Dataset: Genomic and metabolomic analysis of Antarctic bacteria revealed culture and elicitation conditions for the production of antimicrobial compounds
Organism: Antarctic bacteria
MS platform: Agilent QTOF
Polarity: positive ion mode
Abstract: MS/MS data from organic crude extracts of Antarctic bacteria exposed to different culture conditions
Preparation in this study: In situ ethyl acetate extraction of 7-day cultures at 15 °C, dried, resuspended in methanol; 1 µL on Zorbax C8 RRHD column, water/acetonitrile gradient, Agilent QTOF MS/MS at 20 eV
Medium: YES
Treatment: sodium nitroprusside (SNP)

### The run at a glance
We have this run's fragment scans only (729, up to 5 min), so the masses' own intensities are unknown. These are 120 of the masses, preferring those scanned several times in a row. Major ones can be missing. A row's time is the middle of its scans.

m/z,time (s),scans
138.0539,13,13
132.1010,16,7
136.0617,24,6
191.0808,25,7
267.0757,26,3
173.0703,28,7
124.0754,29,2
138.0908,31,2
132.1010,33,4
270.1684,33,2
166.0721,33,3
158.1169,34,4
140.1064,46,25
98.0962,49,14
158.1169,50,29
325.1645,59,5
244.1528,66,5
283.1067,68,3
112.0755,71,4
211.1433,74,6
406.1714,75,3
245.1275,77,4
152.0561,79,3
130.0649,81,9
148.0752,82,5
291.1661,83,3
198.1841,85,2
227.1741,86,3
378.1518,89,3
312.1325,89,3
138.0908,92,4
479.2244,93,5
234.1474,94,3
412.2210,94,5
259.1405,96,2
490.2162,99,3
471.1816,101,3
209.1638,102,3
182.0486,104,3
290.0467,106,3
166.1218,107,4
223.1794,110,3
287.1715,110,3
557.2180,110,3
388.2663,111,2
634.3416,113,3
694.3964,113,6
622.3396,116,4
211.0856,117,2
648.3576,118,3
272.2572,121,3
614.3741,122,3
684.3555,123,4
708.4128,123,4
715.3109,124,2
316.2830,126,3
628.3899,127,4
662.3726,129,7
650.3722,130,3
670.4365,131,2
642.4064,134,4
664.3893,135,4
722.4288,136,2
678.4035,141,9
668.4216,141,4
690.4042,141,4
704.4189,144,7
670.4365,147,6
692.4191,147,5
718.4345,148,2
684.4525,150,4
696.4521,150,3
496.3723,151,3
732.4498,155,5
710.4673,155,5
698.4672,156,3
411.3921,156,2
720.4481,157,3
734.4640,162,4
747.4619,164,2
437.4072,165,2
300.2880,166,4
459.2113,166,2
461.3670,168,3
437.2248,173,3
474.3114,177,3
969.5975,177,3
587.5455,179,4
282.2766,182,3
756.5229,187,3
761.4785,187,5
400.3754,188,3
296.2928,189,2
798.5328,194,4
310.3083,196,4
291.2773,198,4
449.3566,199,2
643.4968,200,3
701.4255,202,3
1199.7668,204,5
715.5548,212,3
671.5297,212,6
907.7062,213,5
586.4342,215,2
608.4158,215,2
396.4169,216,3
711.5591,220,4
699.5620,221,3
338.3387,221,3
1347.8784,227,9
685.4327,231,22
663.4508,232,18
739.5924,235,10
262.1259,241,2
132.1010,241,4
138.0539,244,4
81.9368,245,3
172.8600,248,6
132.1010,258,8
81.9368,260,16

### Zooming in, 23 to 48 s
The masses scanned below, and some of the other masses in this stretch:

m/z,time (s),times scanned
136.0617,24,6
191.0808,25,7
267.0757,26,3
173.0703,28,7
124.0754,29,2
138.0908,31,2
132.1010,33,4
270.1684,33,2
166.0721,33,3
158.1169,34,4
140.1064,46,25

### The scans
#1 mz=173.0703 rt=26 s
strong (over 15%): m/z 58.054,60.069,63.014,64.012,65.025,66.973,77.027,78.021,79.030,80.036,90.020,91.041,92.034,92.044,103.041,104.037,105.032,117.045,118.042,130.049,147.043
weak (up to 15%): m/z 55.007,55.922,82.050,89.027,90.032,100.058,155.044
Composition C10H9N2O+; not identified further. This ion alone may not settle the call. (p = 0.91).
Annotated peaks:
90.032 C6H4N+
105.032 C7H5O+
117.045 C7H5N2+

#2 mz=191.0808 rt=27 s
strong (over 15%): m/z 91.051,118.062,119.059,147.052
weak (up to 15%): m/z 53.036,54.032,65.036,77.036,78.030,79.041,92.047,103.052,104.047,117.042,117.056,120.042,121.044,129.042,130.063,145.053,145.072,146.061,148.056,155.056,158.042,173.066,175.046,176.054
Likely formula C10H10N2O2 ([M+H]+, ion C10H11N2O2+). Much of the strong signal is not assigned to this ion.

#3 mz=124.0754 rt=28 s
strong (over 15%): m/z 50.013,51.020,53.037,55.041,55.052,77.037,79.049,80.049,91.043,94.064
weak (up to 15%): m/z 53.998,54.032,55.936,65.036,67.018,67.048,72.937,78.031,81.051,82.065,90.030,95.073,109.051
Composition C7H10NO+; not identified further. This scan alone may not settle the call. Much of the strong signal is not assigned to this ion.

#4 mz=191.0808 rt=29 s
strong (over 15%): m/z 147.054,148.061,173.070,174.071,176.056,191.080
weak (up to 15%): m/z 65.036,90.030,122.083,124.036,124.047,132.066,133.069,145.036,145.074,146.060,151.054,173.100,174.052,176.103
Likely formula C10H10N2O2 ([M+H]+, ion C10H11N2O2+). This scan alone may not settle the call. (p = 0.75).
Annotated peaks:
147.054 C8H7N2O+
173.070 C10H9N2O+
191.080 C10H11N2O2+ precursor

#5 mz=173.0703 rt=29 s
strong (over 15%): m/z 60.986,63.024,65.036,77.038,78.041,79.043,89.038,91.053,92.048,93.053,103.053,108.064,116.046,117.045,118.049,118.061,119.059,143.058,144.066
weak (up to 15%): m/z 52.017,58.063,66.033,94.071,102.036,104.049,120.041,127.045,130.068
Comes out with scan 2, and together they fit one molecule, C10H10N2O2, as [M+H]+ there and [M+H-H2O]+ here. The ion is then C10H9N2O+.
Annotated peaks:
52.017 C3H2N+
63.024 C5H3+
66.033 C4H4N+
77.038 C6H5+
89.038 C7H5+
91.053 C7H7+
92.048 C6H6N+
103.053 C8H7+
104.049 C7H6N+
117.045 C7H5N2+
119.059 C7H7N2+
143.058 C9H7N2+

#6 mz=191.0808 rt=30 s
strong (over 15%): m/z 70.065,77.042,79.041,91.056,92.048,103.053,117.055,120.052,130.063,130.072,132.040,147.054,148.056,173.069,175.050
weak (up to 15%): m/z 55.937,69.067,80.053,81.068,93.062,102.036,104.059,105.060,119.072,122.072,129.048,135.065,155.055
Likely formula C10H10N2O2 ([M+H]+, ion C10H11N2O2+). (p = 0.79).
Annotated peaks:
70.065 C4H8N+
91.056 C7H7+
92.048 C6H6N+
103.053 C8H7+
147.054 C8H7N2O+
173.069 C10H9N2O+
175.050 C9H7N2O2+

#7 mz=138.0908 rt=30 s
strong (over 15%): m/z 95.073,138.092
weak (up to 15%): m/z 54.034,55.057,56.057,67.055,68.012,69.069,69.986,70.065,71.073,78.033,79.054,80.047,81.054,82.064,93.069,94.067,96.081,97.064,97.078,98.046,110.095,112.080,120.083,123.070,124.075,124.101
Composition C8H12NO+; not identified further. (p = 0.99).
Annotated peaks:
54.034 C3H4N+
67.055 C5H7+
68.012 C3H2NO+
69.069 C5H9+
70.065 C4H8N+
78.033 C5H4N+
79.054 C6H7+
82.064 C5H8N+
93.069 C7H9+
96.081 C6H10N+
97.064 C6H9O+
110.095 C7H12N+
124.075 C7H10NO+
138.092 C8H12NO+ precursor

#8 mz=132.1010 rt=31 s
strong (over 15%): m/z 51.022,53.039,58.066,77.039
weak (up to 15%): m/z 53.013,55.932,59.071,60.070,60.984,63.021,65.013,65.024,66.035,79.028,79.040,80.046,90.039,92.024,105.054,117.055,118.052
Composition C6H14NO2+; not identified further. This scan alone may not settle the call. (p = 0.97).
Annotated peaks:
51.022 C4H3+
53.039 C4H5+
58.066 C3H8N+
63.021 C5H3+

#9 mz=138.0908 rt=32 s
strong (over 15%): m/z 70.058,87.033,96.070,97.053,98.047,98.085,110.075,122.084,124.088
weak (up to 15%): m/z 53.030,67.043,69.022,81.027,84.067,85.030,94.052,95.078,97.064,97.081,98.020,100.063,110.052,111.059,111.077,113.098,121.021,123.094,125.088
Best ion formula, uncertain: C8H12NO+.

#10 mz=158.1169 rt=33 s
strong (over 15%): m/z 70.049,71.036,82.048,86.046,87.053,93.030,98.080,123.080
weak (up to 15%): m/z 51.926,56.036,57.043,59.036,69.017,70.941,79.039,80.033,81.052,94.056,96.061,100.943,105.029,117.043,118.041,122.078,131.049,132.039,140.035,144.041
Best ion formula, uncertain: C8H16NO2+. Much of the strong signal is not assigned to this ion.

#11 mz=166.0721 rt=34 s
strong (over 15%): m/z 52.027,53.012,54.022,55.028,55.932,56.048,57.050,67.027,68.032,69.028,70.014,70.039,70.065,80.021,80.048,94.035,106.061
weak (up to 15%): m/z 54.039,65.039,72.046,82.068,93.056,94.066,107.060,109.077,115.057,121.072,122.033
Best ion formula, uncertain: C6H8N5O+. (p = 0.58).
Ranked candidates for C6H7N5O [M+H]+:
CN1C(=N)NC(=O)C2=NC=NC21 (in silico), p=0.10
6-amino-7-methyl-8,9-dihydro-7H-purin-8-one, Cn1c(=O)[nH]c2ncnc(N)c21, p=0.04
none of these, p=0.86
Annotated peaks:
53.012 C2HN2+
55.028 C2H3N2+
56.048 C3H6N+
70.065 C4H8N+
122.033 C5H4N3O+

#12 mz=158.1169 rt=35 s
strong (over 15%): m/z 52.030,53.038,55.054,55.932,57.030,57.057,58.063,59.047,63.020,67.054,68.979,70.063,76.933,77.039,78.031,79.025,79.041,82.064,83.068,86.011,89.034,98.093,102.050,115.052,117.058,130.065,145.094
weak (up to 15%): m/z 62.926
Likely formula C8H15NO2 ([M+H]+, ion C8H16NO2+). Much of the strong signal is not assigned to this ion.

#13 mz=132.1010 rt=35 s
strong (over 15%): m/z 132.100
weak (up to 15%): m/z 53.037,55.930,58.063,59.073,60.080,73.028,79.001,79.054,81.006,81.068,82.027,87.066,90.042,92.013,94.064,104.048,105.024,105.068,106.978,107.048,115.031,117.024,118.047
Best ion formula, uncertain: C6H14NO2+.

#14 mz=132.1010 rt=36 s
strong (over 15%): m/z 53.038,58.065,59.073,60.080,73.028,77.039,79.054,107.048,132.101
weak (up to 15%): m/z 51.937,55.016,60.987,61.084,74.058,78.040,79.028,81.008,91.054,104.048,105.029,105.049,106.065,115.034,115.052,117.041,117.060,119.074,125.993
Composition C6H14NO2+; not identified further. This scan alone may not settle the call. (p = 0.97).
Ranked candidates:
(2-hydroxy-3-oxopropyl)-trimethylazanium, C[N+](C)(C)CC(O)C=O as [M]+, p=0.16
Beta-alanine betaine, C[N+](C)(C)CCC(=O)[O-] as [M+H]+, p=0.07
none of these, p=0.77
Annotated peaks:
53.038 C4H5+
55.016 C3H3O+
58.065 C3H8N+
60.080 C3H10N+
73.028 C3H5O2+
79.054 C6H7+
132.101 C6H14NO2+ precursor

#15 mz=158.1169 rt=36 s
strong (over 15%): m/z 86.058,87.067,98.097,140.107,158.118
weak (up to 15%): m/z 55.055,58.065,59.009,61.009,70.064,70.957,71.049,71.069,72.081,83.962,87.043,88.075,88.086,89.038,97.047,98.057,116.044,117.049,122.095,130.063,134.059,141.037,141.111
Likely formula C8H15NO2 ([M+H]+, ion C8H16NO2+). (p = 0.74).
Annotated peaks:
55.055 C4H7+
58.065 C3H8N+
70.064 C4H8N+
71.049 C4H7O+
72.081 C4H10N+
86.058 C4H8NO+
87.043 C4H7O2+
88.075 C4H10NO+
98.097 C6H12N+
122.095 C8H12N+
140.107 C8H14NO+
158.118 C8H16NO2+ precursor

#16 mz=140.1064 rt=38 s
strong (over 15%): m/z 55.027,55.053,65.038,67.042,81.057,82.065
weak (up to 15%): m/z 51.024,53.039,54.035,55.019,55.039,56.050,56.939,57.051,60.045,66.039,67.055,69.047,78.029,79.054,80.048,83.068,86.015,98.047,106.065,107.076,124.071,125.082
Likely formula C8H13NO ([M+H]+, ion C8H14NO+). (p = 0.91).
Annotated peaks:
53.039 C4H5+
55.019 C3H3O+
55.053 C4H7+
60.045 C2H6NO+
65.038 C5H5+
67.055 C5H7+
79.054 C6H7+
80.048 C5H6N+
82.065 C5H8N+
106.065 C7H8N+

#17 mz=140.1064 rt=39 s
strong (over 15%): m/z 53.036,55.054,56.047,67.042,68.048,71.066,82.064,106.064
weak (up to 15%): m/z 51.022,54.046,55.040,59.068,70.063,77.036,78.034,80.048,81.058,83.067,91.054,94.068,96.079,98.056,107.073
Likely formula C8H13NO ([M+H]+, ion C8H14NO+). (p = 0.92).
Annotated peaks:
51.022 C4H3+
55.054 C4H7+
78.034 C5H4N+
80.048 C5H6N+
82.064 C5H8N+
96.079 C6H10N+
106.064 C7H8N+

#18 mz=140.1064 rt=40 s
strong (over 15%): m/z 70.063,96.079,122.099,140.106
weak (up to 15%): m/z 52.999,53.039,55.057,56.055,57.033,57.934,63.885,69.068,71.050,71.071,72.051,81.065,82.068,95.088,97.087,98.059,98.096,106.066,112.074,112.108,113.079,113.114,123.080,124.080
Likely formula C8H13NO ([M+H]+, ion C8H14NO+). (p = 0.80).
Annotated peaks:
53.039 C4H5+
57.033 C3H5O+
70.063 C4H8N+
71.050 C4H7O+
98.059 C5H8NO+
98.096 C6H12N+
106.066 C7H8N+
112.074 C6H10NO+
123.080 C8H11O+
140.106 C8H14NO+ precursor

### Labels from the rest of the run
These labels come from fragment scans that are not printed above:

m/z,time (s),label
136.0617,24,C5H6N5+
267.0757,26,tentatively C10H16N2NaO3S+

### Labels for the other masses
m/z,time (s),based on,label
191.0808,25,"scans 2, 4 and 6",probably C10H10N2O2 [M+H]+ (the spectrum may be mixed)
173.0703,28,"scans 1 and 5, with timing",probably [M+H-H2O]+ of the molecule that gives 191.0808 (C10H10N2O2)
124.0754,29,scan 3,probably C7H10NO+ (the spectrum may be mixed)
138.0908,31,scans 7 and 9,C8H12NO+
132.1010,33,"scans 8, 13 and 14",probably C6H14NO2+
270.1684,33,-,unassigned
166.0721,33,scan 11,tentatively C6H8N5O+
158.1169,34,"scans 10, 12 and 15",probably C8H15NO2 [M+H]+ (the spectrum may be mixed)
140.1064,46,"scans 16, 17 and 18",probably C8H13NO [M+H]+

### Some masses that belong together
- At 25 s, 2 masses probably come from one molecule, C10H10N2O2: 191.0808 [M+H]+ and 173.0703 [M+H-H2O]+.